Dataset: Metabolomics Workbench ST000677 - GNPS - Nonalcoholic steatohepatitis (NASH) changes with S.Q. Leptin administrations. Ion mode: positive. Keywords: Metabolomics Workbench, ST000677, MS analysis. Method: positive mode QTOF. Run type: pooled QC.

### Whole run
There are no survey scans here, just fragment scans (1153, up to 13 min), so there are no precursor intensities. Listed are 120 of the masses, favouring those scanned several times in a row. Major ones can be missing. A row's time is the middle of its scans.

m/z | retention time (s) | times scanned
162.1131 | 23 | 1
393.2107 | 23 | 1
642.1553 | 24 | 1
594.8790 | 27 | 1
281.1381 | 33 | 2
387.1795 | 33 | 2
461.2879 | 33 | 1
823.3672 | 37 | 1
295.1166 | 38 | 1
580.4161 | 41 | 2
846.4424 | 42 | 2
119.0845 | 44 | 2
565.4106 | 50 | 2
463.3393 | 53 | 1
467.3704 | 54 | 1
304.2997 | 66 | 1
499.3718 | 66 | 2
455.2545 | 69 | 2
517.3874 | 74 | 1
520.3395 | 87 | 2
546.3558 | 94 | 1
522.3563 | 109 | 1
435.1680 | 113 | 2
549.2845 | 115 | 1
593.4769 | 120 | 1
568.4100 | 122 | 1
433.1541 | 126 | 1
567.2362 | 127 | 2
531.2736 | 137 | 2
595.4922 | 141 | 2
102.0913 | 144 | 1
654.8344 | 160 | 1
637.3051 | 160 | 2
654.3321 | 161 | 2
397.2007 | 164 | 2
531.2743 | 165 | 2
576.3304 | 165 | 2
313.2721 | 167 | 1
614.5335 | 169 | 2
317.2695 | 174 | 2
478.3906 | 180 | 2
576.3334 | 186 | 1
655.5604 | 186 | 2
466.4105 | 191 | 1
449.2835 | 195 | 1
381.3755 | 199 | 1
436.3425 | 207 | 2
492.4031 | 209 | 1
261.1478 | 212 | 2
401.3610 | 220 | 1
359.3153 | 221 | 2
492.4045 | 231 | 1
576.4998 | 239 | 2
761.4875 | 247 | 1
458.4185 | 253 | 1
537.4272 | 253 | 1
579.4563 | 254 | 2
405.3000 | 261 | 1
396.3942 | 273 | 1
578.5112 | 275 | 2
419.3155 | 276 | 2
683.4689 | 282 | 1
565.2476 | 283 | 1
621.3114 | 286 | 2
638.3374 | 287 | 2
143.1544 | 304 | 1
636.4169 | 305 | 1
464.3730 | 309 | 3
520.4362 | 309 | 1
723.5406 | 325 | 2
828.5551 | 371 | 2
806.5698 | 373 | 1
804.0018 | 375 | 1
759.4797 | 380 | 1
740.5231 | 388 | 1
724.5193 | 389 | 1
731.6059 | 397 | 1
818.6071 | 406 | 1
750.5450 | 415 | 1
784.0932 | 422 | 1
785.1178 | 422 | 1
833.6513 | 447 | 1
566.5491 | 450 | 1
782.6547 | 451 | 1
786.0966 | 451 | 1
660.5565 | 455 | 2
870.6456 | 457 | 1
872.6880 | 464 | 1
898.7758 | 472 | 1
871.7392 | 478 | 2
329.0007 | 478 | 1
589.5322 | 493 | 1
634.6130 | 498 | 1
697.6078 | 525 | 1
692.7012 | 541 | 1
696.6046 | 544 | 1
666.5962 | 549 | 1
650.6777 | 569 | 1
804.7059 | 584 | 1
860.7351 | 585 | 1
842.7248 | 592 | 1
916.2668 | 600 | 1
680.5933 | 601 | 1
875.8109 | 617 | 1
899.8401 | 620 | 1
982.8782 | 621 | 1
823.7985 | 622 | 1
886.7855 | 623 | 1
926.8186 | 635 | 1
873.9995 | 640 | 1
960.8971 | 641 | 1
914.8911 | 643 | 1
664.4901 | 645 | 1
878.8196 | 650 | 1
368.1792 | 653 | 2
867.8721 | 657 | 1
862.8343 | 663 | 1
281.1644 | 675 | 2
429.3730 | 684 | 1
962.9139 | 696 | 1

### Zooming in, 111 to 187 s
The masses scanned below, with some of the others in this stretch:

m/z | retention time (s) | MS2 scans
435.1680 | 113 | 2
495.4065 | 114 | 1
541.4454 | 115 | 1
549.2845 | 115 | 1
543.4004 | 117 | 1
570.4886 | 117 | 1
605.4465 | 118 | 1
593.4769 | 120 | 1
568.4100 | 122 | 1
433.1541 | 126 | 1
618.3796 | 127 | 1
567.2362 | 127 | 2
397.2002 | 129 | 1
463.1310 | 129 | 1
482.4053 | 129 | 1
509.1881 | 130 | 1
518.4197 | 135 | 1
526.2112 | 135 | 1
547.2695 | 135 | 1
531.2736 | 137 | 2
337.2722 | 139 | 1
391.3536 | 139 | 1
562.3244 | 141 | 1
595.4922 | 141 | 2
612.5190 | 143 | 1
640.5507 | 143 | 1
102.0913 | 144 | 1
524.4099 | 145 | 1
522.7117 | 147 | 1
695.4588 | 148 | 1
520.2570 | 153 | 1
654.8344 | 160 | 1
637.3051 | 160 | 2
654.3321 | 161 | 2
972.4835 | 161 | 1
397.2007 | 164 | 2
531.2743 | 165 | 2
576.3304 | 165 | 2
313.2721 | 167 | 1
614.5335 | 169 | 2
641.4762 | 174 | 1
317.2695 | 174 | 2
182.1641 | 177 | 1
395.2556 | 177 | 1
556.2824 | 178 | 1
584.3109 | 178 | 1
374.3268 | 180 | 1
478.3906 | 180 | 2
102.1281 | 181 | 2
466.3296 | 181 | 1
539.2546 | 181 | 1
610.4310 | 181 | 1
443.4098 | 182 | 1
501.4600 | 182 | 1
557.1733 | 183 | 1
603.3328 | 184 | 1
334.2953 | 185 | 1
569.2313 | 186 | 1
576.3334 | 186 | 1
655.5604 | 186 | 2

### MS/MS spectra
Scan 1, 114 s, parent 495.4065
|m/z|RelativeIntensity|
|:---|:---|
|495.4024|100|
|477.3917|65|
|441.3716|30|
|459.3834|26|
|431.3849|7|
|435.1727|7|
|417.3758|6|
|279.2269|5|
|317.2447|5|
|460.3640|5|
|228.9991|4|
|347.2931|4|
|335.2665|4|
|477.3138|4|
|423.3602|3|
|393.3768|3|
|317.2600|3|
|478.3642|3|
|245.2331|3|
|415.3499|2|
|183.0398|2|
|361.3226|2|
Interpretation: Candidate ion formulas, none certain: C30H55O5+, score 0.43. Losses from the precursor: 2 H2O to 459.3834.

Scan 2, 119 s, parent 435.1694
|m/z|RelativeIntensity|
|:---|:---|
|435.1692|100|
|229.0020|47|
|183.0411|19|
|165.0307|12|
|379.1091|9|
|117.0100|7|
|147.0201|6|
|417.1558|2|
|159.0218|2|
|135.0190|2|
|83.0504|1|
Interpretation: C19H33O7P2+; most likely C19H32O7P2 as [M+H]+. No structure assigned.
Possible structures for C19H32O7P2 [M+H]+ (probability): CC(C)(C)c1ccc(OP2OCC(CO)(COP(O)O)CO2)c(C(C)(C)C)c1 (in silico), p=0.18; not listed, p=0.82
Peak assignments: m/z 147.0201 C5H8O3P+; m/z 165.0307 C5H10O4P+; m/z 229.0020 C5H11O6P2+; m/z 379.1091 C15H25O7P2+; m/z 435.1692 precursor

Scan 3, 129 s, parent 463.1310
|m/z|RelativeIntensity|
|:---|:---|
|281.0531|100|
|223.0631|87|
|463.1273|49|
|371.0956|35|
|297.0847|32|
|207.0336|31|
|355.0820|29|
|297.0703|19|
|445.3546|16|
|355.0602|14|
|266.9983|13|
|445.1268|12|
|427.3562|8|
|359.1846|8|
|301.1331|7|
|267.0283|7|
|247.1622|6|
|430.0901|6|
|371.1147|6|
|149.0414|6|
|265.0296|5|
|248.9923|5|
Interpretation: Reads as siloxane background ion.

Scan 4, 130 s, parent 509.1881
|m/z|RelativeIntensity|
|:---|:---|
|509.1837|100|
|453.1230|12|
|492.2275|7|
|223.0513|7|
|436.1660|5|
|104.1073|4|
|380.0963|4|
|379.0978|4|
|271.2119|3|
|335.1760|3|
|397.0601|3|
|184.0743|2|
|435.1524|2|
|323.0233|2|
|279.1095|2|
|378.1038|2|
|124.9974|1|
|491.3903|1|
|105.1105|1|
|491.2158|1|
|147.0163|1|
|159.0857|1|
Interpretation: Losses from the precursor: C4H8 to 453.1230. Small ions: 104.1073 C5H14NO+. Often a marker: 104.1073 (choline); isomers are possible.

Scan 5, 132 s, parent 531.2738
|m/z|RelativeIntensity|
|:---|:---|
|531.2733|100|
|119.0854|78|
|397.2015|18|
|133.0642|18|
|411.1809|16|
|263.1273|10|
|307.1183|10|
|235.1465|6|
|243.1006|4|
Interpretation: Tentative composition C33H39O6+. This ion alone may not settle the call.
Peak assignments: m/z 119.0854 C9H11+; m/z 133.0642 C9H9O+; m/z 243.1006 C15H15O3+; m/z 263.1273 C15H19O4+; m/z 307.1183 C16H19O6+; m/z 397.2015 C24H29O5+; m/z 411.1809 C24H27O6+; m/z 531.2733 precursor

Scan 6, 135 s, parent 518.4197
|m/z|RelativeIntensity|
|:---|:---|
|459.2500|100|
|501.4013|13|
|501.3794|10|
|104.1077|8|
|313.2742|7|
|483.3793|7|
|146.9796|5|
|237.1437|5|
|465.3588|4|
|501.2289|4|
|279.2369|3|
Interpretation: Tentative composition C32H56NO4+.

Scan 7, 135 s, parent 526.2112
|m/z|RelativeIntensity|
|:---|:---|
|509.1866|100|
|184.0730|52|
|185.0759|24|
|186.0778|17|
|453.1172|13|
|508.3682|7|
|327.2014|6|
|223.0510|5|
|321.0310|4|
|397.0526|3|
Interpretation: Not annotated.

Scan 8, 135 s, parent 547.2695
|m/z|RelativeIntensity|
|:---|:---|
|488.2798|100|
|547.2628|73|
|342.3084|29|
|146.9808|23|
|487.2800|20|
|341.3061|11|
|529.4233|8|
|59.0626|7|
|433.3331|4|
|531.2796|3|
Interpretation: Tentative composition C25H45N2O7P2+. This ion alone may not settle the call.

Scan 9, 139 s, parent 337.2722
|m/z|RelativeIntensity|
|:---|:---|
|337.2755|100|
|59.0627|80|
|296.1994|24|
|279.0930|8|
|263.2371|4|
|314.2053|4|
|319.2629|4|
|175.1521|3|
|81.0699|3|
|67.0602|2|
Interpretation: Tentative composition C21H37O3+.

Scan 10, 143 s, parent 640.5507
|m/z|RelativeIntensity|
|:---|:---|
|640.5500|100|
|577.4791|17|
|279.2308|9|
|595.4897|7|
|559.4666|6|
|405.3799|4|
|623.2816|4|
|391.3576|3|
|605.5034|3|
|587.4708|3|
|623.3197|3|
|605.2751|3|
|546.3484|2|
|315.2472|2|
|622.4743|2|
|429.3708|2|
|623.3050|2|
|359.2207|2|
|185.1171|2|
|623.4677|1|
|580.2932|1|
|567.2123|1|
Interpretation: Tentative composition C38H74NO6+.

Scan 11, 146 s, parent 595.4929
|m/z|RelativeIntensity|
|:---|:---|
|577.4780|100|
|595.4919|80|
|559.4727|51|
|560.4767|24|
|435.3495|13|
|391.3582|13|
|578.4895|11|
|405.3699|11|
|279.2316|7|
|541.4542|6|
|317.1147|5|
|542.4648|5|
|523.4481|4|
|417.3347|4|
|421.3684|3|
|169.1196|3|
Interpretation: C36H67O6+; most likely C36H66O6 as [M+H]+. No structure assigned.
Peak assignments: m/z 279.2316 C18H31O2+; m/z 391.3582 C26H47O2+; m/z 435.3495 C27H47O4+; m/z 559.4727 C36H63O4+; m/z 578.4895 C36H66O5+•; m/z 595.4919 precursor

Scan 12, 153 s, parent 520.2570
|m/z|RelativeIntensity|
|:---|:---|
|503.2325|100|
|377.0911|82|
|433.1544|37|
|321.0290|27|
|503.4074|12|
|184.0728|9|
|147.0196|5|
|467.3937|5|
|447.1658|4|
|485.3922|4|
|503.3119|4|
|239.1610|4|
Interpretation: Candidate ion formulas, none certain: C28H39KN3O4+, score 0.89. If right, neutral C28H39N3O4, [M+K]+. If C28H39KN3O4+: fragments: 503.2325 C28H36KN2O4+, 447.1658 C24H28KN2O4+, 433.1544 C23H26KN2O4+, 377.0911 C19H18KN2O4+, 321.0290 C15H10KN2O4+.

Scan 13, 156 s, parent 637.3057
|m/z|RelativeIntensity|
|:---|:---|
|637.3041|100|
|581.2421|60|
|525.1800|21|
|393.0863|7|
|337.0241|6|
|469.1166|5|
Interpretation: Tentative composition C33H51O8P2+. This ion alone may not settle the call.
Peak assignments: m/z 337.0241 C11H15O8P2+; m/z 393.0863 C15H23O8P2+; m/z 469.1166 C21H27O8P2+; m/z 525.1800 C25H35O8P2+; m/z 581.2421 C29H43O8P2+; m/z 637.3041 precursor

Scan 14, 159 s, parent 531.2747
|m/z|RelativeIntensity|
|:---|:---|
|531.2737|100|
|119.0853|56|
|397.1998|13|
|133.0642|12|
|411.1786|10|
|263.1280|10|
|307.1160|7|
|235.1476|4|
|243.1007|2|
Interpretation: Tentative composition C33H39O6+. This ion alone may not settle the call.
Peak assignments: m/z 119.0853 C9H11+; m/z 133.0642 C9H9O+; m/z 235.1476 C18H19+; m/z 263.1280 C15H19O4+; m/z 307.1160 C16H19O6+; m/z 397.1998 C24H29O5+; m/z 411.1786 C24H27O6+; m/z 531.2737 precursor

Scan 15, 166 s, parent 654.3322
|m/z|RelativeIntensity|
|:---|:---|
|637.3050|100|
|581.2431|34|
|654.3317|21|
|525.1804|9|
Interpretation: Tentatively CC(C)(C)c1ccc(OP2(=O)OCC3(CO2)COP(=O)(Oc2ccc(C(C)(C)C)cc2C(C)(C)C)OC3)c(C(C)(C)C)c1 (C33H50O8P2, [M+NH4]+).
Possible structures for C33H50O8P2 [M+NH4]+ (probability): CC(C)(C)c1ccc(OP2(=O)OCC3(CO2)COP(=O)(Oc2ccc(C(C)(C)C)cc2C(C)(C)C)OC3)c(C(C)(C)C)c1, p=0.63; not listed, p=0.37
Peak assignments: m/z 525.1804 C25H35O8P2+; m/z 581.2431 C29H43O8P2+; m/z 637.3050 C33H51O8P2+; m/z 654.3317 precursor

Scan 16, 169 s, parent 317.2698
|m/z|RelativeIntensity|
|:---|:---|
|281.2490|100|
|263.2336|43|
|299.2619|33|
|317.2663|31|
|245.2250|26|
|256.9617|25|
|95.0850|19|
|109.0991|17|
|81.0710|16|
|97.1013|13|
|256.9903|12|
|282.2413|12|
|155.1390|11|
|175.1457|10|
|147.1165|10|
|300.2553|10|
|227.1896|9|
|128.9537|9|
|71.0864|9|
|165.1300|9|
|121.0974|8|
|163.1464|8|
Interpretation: Tentative composition C18H37O4+. This scan alone may not settle the call.

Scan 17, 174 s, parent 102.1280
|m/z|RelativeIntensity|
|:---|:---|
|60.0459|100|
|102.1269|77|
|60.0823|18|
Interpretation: Tentative composition C6H16N+.

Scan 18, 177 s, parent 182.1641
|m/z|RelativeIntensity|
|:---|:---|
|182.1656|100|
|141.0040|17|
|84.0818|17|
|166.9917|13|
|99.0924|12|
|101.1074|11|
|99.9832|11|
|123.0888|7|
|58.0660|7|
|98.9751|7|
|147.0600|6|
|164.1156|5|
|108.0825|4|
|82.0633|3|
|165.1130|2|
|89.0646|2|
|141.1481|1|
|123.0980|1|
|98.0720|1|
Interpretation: Tentative composition C10H20N3+. This spectrum alone may not be enough to confirm it.

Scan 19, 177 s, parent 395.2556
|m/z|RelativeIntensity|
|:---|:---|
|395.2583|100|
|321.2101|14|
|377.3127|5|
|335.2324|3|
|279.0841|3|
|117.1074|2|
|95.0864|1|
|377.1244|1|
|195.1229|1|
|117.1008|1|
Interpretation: Tentative composition C21H40KO4+. This ion alone may not settle the call.

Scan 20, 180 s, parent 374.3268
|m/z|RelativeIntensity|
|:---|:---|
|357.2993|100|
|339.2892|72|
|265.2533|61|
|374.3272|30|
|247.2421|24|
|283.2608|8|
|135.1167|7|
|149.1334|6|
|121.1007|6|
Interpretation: Lipid MG 18:1 (C21H40O4, [M+NH4]+); chains and positions are not fixed.
Peak assignments: m/z 121.1007 C9H13+; m/z 135.1167 C10H15+; m/z 149.1334 C11H17+; m/z 247.2421 C18H31+; m/z 265.2533 C18H33O+; m/z 339.2892 C21H39O3+; m/z 357.2993 C21H41O4+; m/z 374.3272 precursor

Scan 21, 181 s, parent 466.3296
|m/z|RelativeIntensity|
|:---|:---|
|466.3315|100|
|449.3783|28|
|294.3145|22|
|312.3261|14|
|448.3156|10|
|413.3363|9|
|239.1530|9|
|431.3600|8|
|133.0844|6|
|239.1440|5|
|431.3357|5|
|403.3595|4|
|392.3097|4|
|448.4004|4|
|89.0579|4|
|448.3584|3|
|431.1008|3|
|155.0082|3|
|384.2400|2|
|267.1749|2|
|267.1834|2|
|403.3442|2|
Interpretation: Composition C23H49NO6P+; not identified further. This scan alone may not settle the call.

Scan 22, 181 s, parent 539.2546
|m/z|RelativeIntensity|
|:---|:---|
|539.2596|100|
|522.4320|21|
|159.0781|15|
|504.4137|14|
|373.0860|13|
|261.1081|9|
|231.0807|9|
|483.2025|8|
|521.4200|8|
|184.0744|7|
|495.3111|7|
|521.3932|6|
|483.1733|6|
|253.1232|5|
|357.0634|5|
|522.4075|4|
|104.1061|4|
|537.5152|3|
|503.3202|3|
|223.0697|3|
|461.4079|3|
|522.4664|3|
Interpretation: Small ions: 104.1061 C5H14NO+. Often a marker: 104.1061 (choline); isomers are possible.

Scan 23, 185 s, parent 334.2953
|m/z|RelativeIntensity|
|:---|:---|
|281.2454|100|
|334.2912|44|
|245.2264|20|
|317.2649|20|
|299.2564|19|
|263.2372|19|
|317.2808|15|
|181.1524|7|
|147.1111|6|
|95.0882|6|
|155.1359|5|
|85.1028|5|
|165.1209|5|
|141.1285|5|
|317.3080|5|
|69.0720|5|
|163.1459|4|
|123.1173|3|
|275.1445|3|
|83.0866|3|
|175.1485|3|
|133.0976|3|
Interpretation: Tentative composition C18H40NO4+. This spectrum alone may not be enough to confirm it.

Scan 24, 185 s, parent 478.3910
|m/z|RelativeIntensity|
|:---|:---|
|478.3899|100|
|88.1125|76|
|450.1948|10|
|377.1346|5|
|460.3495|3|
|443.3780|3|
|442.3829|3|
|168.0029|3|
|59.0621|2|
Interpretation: Composition C29H52NO4+; not identified further. This scan alone may not settle the call.
Peak assignments: m/z 88.1125 C5H14N+; m/z 478.3899 precursor

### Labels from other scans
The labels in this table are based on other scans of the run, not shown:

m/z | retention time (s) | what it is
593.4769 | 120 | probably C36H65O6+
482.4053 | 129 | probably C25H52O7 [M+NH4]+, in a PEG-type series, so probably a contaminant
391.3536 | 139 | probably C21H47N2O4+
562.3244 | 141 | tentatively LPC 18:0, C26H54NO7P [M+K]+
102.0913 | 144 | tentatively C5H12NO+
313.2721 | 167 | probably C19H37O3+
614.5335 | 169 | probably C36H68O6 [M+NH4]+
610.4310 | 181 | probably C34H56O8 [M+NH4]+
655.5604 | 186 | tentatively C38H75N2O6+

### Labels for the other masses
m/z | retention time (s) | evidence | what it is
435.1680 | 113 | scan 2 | probably C19H32O7P2 [M+H]+
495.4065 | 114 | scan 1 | unknown
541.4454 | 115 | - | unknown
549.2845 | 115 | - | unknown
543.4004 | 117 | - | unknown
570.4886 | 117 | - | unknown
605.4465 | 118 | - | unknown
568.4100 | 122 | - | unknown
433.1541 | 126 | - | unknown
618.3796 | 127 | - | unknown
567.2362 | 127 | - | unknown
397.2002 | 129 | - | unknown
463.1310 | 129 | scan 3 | probably a siloxane background ion
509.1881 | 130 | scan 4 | unknown
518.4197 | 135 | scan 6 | tentatively C32H56NO4+
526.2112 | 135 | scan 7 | unknown
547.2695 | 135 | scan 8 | tentatively C25H45N2O7P2+
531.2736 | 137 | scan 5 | tentatively C33H39O6+
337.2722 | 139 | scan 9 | tentatively C21H37O3+
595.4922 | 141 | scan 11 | probably C36H66O6 [M+H]+
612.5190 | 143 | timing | probably [M+NH4]+ of the molecule that gives 595.4922 (C36H66O6)
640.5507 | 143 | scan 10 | tentatively C38H74NO6+
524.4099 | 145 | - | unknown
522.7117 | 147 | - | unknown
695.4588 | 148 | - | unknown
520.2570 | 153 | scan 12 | unknown
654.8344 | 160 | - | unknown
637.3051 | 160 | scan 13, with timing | probably [M+H]+ of the molecule that gives 654.3321 (C33H50O8P2), usually a lab contaminant
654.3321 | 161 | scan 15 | tentatively CC(C)(C)c1ccc(OP2(=O)OCC3(CO2)COP(=O)(Oc2ccc(C(C)(C)C)cc2C(C)(C)C)OC3)c(C(C)(C)C)c1, C33H50O8P2 [M+NH4]+, usually a lab contaminant
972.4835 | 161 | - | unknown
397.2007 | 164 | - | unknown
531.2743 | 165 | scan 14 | tentatively C33H39O6+
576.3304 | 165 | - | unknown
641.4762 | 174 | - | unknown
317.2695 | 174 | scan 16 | tentatively C18H37O4+
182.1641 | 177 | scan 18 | tentatively C10H20N3+
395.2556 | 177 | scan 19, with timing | probably [M+K]+ of the molecule that gives 374.3268 (MG 18:1)
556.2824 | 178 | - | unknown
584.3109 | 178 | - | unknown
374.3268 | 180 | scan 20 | MG 18:1, C21H40O4 [M+NH4]+
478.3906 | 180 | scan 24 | probably C29H52NO4+
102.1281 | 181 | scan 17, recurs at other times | tentatively C6H16N+ (perhaps background, or a peak's tail)
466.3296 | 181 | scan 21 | probably C23H49NO6P+
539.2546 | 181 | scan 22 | unknown
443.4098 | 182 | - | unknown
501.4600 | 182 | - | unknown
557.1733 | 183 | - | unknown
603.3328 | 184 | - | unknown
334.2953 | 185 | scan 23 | tentatively C18H40NO4+
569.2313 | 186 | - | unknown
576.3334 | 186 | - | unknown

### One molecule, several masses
- At 141 s, 2 masses probably come from one molecule, C36H66O6: 595.4922 [M+H]+ and 612.5190 [M+NH4]+.
- At 161 s, 2 masses probably come from one molecule, tentatively CC(C)(C)c1ccc(OP2(=O)OCC3(CO2)COP(=O)(Oc2ccc(C(C)(C)C)cc2C(C)(C)C)OC3)c(C(C)(C)C)c1 (C33H50O8P2), usually a lab contaminant: 654.3321 [M+NH4]+ and 637.3051 [M+H]+.
- At 180 s, 2 masses probably come from one molecule, MG 18:1 (C21H40O4): 374.3268 [M+NH4]+ and 395.2556 [M+K]+.